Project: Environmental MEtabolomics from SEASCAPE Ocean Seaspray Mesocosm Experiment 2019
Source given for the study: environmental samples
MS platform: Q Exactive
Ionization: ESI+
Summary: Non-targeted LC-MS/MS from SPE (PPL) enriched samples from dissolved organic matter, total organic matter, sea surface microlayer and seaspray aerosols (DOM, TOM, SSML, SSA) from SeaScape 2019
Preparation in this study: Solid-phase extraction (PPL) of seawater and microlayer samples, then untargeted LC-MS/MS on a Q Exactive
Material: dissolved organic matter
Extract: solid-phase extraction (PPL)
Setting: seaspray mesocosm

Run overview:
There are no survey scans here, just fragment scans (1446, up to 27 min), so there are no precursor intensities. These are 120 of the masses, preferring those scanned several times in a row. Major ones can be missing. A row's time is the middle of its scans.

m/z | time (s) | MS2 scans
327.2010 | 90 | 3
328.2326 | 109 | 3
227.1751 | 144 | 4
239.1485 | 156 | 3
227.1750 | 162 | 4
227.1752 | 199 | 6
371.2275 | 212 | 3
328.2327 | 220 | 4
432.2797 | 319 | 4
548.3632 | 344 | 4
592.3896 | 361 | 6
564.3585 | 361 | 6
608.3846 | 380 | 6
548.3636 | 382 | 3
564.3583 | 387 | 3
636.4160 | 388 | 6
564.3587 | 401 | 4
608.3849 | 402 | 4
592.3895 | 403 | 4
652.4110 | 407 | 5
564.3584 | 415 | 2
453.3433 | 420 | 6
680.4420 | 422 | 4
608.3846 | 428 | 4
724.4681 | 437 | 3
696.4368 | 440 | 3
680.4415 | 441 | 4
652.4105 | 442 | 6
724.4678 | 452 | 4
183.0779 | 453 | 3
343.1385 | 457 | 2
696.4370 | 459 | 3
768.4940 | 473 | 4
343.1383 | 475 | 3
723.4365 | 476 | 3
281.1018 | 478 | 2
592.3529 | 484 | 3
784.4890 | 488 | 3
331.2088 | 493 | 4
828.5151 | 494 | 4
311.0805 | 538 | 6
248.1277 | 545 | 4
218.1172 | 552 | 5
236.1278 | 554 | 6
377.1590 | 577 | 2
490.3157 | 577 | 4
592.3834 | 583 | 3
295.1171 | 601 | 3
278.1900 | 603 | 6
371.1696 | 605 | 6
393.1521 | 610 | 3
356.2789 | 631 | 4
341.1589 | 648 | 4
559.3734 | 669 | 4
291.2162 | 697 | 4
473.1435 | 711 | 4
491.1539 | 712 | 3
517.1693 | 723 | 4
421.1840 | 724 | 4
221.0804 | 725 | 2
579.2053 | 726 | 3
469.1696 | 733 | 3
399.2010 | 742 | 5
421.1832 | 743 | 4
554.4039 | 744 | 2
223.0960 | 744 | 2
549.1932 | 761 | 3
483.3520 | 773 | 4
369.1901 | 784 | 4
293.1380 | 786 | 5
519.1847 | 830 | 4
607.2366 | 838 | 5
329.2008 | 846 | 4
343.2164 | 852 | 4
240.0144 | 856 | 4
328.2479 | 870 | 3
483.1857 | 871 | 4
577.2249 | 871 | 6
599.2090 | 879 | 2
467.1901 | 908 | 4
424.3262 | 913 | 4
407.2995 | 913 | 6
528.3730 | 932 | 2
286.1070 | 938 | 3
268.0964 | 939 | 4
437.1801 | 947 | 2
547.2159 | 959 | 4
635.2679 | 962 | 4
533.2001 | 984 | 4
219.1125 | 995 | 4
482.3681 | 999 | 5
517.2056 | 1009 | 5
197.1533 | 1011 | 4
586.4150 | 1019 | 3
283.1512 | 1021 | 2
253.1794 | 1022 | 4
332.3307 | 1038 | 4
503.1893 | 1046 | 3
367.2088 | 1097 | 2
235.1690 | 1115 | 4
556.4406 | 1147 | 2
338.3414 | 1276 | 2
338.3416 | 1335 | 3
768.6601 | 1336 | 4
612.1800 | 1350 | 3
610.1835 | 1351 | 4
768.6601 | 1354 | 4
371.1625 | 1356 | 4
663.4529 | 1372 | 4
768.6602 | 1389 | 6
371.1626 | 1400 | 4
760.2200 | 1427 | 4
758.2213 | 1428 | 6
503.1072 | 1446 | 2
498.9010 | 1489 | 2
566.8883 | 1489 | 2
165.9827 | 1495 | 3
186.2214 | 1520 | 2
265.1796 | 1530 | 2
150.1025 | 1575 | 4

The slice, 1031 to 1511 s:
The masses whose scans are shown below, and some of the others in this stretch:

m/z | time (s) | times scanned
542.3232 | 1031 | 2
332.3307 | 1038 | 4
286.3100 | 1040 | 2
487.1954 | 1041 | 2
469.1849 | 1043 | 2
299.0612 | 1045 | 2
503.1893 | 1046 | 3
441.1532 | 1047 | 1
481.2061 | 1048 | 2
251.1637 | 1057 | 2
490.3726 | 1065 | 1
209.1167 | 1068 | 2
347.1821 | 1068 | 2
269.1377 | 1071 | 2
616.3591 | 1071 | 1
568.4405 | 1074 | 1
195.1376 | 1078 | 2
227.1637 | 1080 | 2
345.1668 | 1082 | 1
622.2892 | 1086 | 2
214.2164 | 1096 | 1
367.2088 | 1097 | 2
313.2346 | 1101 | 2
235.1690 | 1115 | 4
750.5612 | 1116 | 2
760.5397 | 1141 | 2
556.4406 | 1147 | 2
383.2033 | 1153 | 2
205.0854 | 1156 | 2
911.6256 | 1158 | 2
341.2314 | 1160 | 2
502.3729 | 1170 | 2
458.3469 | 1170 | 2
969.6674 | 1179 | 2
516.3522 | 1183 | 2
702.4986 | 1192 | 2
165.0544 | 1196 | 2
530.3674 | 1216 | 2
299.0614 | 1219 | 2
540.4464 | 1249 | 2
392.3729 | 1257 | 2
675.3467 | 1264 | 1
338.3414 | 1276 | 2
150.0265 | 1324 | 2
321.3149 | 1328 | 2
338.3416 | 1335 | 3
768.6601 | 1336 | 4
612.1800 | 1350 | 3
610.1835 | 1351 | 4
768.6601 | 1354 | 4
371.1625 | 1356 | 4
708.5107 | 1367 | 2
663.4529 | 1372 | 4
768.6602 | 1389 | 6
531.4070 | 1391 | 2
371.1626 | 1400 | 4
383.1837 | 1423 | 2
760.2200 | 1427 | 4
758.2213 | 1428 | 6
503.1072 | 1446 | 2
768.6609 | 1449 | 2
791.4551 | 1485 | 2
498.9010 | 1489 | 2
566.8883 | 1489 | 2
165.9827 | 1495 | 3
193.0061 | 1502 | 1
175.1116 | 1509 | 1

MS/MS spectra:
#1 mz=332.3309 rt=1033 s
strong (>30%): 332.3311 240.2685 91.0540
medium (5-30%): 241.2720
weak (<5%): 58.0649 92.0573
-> [M]+ of C23H42N: Benzyl-dimethyl-tetradecylammonium, CCCCCCCCCCCCCC[N+](C)(C)Cc1ccccc1, or an isomer much like it. Estimated probability 0.96.
Assigned peaks: 58.0649: C3H8N+; 91.0540: C7H7+; 240.2685: C16H34N+ loss of C7H8; 332.3311: precursor

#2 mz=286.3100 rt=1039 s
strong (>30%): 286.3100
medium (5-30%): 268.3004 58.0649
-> Composition C18H40NO+; not identified further. This scan alone may not settle the call.

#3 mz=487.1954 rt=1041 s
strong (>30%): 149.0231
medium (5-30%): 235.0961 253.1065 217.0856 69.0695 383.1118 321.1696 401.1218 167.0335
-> Composition C26H31O9+; not identified further. Estimated probability 0.94.
Assigned peaks: 69.0695: C5H9+; 149.0231: C8H5O3+; 167.0335: C8H7O4+; 217.0856: C13H13O3+; 235.0961: C13H15O4+; 253.1065: C13H17O5+; 321.1696: C18H25O5+; 383.1118: C21H19O7+; 401.1218: C21H21O8+ loss of C5H10O

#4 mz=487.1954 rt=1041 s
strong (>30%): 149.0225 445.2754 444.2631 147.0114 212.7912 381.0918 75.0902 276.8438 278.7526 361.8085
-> Composition C26H31O9+; not identified further. This scan alone may not settle the call.

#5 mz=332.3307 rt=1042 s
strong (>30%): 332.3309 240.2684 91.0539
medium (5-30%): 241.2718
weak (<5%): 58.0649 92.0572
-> [M]+ of C23H42N: Benzyl-dimethyl-tetradecylammonium, CCCCCCCCCCCCCC[N+](C)(C)Cc1ccccc1, or an isomer much like it. Estimated probability 0.97. Class: Benzene and substituted derivatives.
Assigned peaks: 58.0649: C3H8N+; 91.0539: C7H7+; 240.2684: C16H34N+ loss of C7H8; 332.3309: precursor

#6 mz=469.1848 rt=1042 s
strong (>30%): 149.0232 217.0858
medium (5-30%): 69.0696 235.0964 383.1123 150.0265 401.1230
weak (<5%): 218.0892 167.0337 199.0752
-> Tentative composition C26H29O8+. Estimated probability 0.58.
Assigned peaks: 69.0696: C5H9+; 149.0232: C8H5O3+; 217.0858: C13H13O3+; 235.0964: C13H15O4+; 383.1123: C21H19O7+ loss of C5H10O; 401.1230: C21H21O8+ loss of C5H8

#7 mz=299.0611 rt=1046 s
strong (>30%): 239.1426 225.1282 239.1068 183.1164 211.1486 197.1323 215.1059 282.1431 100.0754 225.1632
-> Likely calcium adduct ion: CaC12H19O4S+. Estimated probability 0.53.

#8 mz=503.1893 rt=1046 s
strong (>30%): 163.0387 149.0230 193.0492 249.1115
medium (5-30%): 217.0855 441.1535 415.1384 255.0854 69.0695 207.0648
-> Tentative composition C24H32NaO10+. This scan alone may not settle the call. Estimated probability 0.66.
Assigned peaks: 69.0695: C5H9+; 149.0230: C8H5O3+; 163.0387: C9H7O3+; 193.0492: C10H9O4+; 207.0648: C11H11O4+; 217.0855: C13H13O3+; 249.1115: C14H17O4+; 255.0854: C12H15O6+; 415.1384: C22H23O8+

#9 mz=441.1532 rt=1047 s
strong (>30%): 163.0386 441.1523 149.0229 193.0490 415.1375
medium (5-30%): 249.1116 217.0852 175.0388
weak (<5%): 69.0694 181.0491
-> Tentative composition C24H25O8+. Estimated probability 0.78.
Chance of each structure for C24H24O8 [M+H]+: pharacine, O=C1OCCCCOC(=O)c2ccc(cc2)C(=O)OCCCCOC(=O)c2ccc1cc2: 8%; O=C1OCCCCCCOC(=O)c2ccc(cc2)C(=O)OCCOC(=O)c2ccc1cc2 (in silico): 4%; none of these: 88%
Assigned peaks: 69.0694: C5H9+; 149.0229: C8H5O3+; 163.0386: C9H7O3+; 175.0388: C10H7O3+; 193.0490: C10H9O4+; 217.0852: C13H13O3+; 249.1116: C14H17O4+; 415.1375: C22H23O8+ loss of C2H2; 441.1523: precursor

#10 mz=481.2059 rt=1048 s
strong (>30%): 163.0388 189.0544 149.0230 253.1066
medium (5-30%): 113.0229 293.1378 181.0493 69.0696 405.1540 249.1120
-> C24H33O10+; most likely C24H32O10 as [M+H]+. No structure assigned. Estimated probability 0.73.
Assigned peaks: 69.0696: C5H9+; 113.0229: C5H5O3+; 149.0230: C8H5O3+; 163.0388: C9H7O3+; 181.0493: C9H9O4+; 189.0544: C11H9O3+; 249.1120: C14H17O4+; 253.1066: C13H17O5+; 293.1378: C16H21O5+; 405.1540: C21H25O8+ loss of C3H8O2

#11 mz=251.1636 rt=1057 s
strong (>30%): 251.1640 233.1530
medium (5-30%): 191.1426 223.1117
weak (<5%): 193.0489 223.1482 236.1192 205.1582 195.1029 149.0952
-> Tentative composition C15H23O3+. Another ion of the same compound would help confirm this. Estimated probability 0.89.
Assigned peaks: 149.0952: C10H13O+; 191.1426: C13H19O+ loss of C2H4O2; 205.1582: C14H21O+ loss of CH2O2; 233.1530: C15H21O2+ loss of H2O; 251.1640: precursor

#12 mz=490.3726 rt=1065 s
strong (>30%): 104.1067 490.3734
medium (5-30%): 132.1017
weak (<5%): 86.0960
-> Likely LDGCC 16:0, CCCCCCCCCCCCCCCC(=O)OCC(O)COC(OCC[N+](C)(C)C)C(=O)[O-] or a close isomer (C26H51NO7, [M+H]+). Estimated probability 0.84.
Assigned peaks: 104.1067: C5H14NO+; 132.1017: C6H14NO2+; 490.3734: precursor

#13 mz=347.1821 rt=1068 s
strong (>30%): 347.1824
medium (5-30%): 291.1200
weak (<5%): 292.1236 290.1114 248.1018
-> Tentative composition C18H28NaO5+. Estimated probability 0.72.
Assigned peaks: 291.1200: C14H20NaO5+ loss of C4H8; 347.1824: precursor

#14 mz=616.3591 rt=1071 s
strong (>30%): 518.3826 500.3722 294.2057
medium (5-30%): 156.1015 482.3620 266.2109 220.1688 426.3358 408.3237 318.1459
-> Mass differences fit H3PO4 to 518.3826. Small ions: 156.1015 C8H14NO2+. No formula scored well. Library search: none.

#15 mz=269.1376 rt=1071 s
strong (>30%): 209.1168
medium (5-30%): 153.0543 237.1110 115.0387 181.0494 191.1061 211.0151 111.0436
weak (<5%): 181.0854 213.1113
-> C14H21O5+; most likely C14H20O5 as [M+H]+. No structure assigned. Estimated probability 0.96.
Chance of each structure for C14H20O5 [M+H]+: methyl 5-(4,4-dimethyl-2,6-dioxocyclohexyl)-5-oxopentanoate, COC(=O)CCCC(=O)C1C(=O)CC(C)(C)CC1=O: 17%; COC(=O)CC1CCOC(=O)C12CC(C)(C)CC2=O: 12%; COC(=O)CCC(O)=C1C(=O)CC(C)(C)C(C)C1=O (in silico): 4%; none of these: 67%
Assigned peaks: 111.0436: C6H7O2+; 115.0387: C5H7O3+; 153.0543: C8H9O3+; 181.0494: C9H9O4+ loss of C5H12O; 181.0854: C10H13O3+ loss of C4H8O2; 191.1061: C12H15O2+ loss of C2H6O3; 209.1168: C12H17O3+ loss of C2H4O2; 213.1113: C11H17O4+ loss of C3H4O; 237.1110: C13H17O4+ loss of CH4O

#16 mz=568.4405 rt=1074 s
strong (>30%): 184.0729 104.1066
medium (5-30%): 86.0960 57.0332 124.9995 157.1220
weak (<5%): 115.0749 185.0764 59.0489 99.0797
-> Small ions: 157.1220 C9H17O2+, 104.1066 C5H14NO+, 86.0960 C5H12N+, 57.0332 C3H5O+. Possible markers: 104.1066 (choline). No formula scored well. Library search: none.

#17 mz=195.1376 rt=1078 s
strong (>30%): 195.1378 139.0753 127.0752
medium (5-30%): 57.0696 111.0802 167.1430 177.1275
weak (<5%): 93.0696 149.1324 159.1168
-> Composition C12H19O2+; not identified further. Estimated probability 1.00.
Assigned peaks: 57.0696: C4H9+; 93.0696: C7H9+; 111.0802: C7H11O+ loss of C5H8O; 127.0752: C7H11O2+ loss of C5H8; 139.0753: C8H11O2+ loss of C4H8; 149.1324: C11H17+ loss of CH2O2; 159.1168: C12H15+ loss of 2 H2O; 167.1430: C11H19O+ loss of CO; 177.1275: C12H17O+ loss of H2O; 195.1378: precursor

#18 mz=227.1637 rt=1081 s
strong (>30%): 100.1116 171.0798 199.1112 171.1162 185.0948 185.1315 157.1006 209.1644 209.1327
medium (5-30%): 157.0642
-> No formula scored well. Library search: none.

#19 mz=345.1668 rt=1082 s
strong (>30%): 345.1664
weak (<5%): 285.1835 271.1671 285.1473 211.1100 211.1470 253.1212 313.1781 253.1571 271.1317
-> C18H26NaO5+; most likely C18H26O5 as [M+Na]+. No structure assigned. Another ion of the same compound would help confirm this. Estimated probability 0.91.
Assigned peaks: 211.1470: C16H19+; 253.1212: C17H17O2+; 271.1317: C17H19O3+; 271.1671: C16H24NaO2+ loss of C2H2O3; 285.1473: C18H21O3+; 345.1664: precursor

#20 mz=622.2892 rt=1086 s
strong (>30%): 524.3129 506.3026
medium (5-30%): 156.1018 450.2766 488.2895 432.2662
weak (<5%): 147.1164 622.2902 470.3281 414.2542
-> Mass differences fit H3PO4 to 524.3129. Small ions: 156.1018 C8H14NO2+. No formula scored well. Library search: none.

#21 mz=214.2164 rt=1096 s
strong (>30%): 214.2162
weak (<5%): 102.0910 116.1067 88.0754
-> C13H28NO+; most likely C13H27NO as [M+H]+. No structure assigned. Estimated probability 0.97. Class: Fatty Acyls.
Chance of each structure for C13H27NO [M+H]+: N-methyldodecanamide, CCCCCCCCCCCC(=O)NC: 12%; Tridecanamide, CCCCCCCCCCCCC(N)=O: 6%; none of these: 82%
Assigned peaks: 88.0754: C4H10NO+; 102.0910: C5H12NO+; 116.1067: C6H14NO+ loss of C7H14; 214.2162: precursor

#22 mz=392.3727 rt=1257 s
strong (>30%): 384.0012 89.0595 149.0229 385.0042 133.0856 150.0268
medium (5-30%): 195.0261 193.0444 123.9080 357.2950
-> Tentative composition C22H50NO4+. This spectrum alone may not be enough to confirm it.

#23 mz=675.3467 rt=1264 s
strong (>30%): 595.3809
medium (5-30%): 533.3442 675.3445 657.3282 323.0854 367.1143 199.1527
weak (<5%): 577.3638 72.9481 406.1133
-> C31H57NaO12P+; most likely C31H57O12P as [M+Na]+. No structure assigned. Another ion of the same compound would help confirm this. Estimated probability 0.74.
Assigned peaks: 595.3809: C31H56NaO9+ loss of HPO3; 675.3445: precursor

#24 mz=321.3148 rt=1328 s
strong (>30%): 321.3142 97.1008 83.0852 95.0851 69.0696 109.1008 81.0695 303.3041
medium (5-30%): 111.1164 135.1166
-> C22H41O+; most likely C22H42O2 as [M+H-H2O]+. No structure assigned. Estimated probability 0.85. Class: Fatty Acyls.
Assigned peaks: 69.0696: C5H9+; 81.0695: C6H9+; 83.0852: C6H11+; 95.0851: C7H11+; 97.1008: C7H13+; 109.1008: C8H13+; 111.1164: C8H15+; 135.1166: C10H15+; 303.3041: C22H39+ loss of H2O; 321.3142: precursor

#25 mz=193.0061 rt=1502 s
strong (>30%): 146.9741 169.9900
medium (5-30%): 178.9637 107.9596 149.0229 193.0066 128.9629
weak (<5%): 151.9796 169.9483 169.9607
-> Likely inorganic or metal-containing ion. Estimated probability 0.80.

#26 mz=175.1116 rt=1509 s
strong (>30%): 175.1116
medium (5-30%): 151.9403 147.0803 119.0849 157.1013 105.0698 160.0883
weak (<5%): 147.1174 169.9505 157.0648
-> Tentative composition C12H15O+. Estimated probability 0.79.
Chance of each structure for C12H14O [M+H]+: 2-ethenyl-5,8-dimethylspiro[2.5]octa-4,7-dien-6-one, C=CC1CC12C=C(C)C(=O)C=C2C: 13%; 9-methyltricyclo[5.2.2.02,6]undeca-5,10-dien-8-one, CC1C(=O)C2C=CC1C1CCC=C21: 11%; 2-methylidenetetracyclo[6.3.0.01,5.03,7]undecan-4-one, C=C1C2C(=O)C3CC2C2CCCC132: 9%; 1,2,3,6,7,8-hexahydro-as-indacen-4-ol, Oc1cc2c(c3c1CCC3)CCC2: 7%; none of these: 60%
Assigned peaks: 105.0698: C8H9+ loss of C4H6O; 119.0849: C9H11+ loss of C3H4O; 147.0803: C10H11O+ loss of C2H4; 147.1174: C11H15+ loss of CO; 157.1013: C12H13+ loss of H2O; 160.0883: C11H12O+•; 175.1116: precursor

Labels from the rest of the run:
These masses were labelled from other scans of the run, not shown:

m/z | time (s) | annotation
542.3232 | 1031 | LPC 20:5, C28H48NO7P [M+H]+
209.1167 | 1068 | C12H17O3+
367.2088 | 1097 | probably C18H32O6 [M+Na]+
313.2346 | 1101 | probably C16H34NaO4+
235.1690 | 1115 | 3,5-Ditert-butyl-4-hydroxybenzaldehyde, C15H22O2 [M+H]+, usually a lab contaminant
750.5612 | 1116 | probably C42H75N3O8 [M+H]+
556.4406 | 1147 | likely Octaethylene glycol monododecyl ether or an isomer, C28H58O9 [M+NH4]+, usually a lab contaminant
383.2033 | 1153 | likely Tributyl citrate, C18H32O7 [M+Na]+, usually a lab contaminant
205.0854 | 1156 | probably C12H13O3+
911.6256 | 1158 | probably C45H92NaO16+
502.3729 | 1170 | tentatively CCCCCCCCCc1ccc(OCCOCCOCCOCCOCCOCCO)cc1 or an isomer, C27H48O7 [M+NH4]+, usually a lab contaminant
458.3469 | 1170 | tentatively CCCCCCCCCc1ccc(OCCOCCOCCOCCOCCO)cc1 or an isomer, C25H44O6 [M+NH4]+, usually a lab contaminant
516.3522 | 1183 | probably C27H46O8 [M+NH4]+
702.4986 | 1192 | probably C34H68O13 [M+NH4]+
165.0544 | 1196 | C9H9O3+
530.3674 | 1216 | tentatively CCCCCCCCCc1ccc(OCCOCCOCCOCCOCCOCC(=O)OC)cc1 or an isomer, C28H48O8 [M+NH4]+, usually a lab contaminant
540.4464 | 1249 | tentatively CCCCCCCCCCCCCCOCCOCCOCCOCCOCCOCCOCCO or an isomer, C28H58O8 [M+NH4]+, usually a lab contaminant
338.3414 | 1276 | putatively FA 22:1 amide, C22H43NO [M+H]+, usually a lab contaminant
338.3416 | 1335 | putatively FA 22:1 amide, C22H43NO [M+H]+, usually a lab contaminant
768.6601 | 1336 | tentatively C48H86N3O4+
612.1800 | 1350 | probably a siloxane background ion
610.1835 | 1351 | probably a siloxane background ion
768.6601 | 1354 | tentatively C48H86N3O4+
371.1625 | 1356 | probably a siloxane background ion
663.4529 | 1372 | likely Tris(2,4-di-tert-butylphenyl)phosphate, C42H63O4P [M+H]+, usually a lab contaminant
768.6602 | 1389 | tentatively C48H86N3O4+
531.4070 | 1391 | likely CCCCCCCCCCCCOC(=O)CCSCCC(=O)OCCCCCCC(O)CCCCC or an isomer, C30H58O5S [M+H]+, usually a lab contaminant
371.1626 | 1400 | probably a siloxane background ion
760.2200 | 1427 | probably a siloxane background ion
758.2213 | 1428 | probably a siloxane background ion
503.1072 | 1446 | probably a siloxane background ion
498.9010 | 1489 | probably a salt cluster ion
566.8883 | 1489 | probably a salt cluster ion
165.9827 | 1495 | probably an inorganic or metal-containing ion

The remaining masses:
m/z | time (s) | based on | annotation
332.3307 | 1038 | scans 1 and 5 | Benzyl-dimethyl-tetradecylammonium or an isomer, C23H42N [M]+, usually a lab contaminant
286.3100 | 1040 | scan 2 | probably C18H40NO+
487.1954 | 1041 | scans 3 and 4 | C26H31O9+
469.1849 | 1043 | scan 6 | tentatively C26H29O8+
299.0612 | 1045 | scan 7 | probably a calcium adduct ion
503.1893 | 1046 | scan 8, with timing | probably [M+Na]+ of the molecule that gives 481.2061 (C24H32O10)
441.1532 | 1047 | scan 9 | tentatively C24H25O8+
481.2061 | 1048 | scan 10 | probably C24H32O10 [M+H]+
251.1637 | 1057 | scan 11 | tentatively C15H23O3+
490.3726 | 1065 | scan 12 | likely LDGCC 16:0 or an isomer, C26H51NO7 [M+H]+
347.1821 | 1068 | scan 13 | tentatively C18H28NaO5+
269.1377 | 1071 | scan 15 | probably C14H20O5 [M+H]+
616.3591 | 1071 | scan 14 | not assigned
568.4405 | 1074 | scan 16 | not assigned
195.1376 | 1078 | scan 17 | C12H19O2+
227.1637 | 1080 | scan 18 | not assigned
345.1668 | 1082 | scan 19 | probably C18H26O5 [M+Na]+
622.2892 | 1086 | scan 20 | not assigned
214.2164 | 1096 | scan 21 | probably C13H27NO [M+H]+
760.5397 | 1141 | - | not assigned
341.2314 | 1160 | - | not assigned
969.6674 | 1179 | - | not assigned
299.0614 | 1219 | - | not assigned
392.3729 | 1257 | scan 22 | tentatively C22H50NO4+
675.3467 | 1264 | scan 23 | probably C31H57O12P [M+Na]+
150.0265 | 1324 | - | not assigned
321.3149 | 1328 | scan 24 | probably C22H42O2 [M+H-H2O]+
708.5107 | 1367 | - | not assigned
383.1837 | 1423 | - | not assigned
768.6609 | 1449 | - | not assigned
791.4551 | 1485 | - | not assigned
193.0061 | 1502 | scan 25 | probably an inorganic or metal-containing ion
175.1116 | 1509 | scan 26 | tentatively C12H15O+

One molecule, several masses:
- At 1048 s, 2 masses probably come from one molecule, C24H32O10: 481.2061 [M+H]+ and 503.1893 [M+Na]+.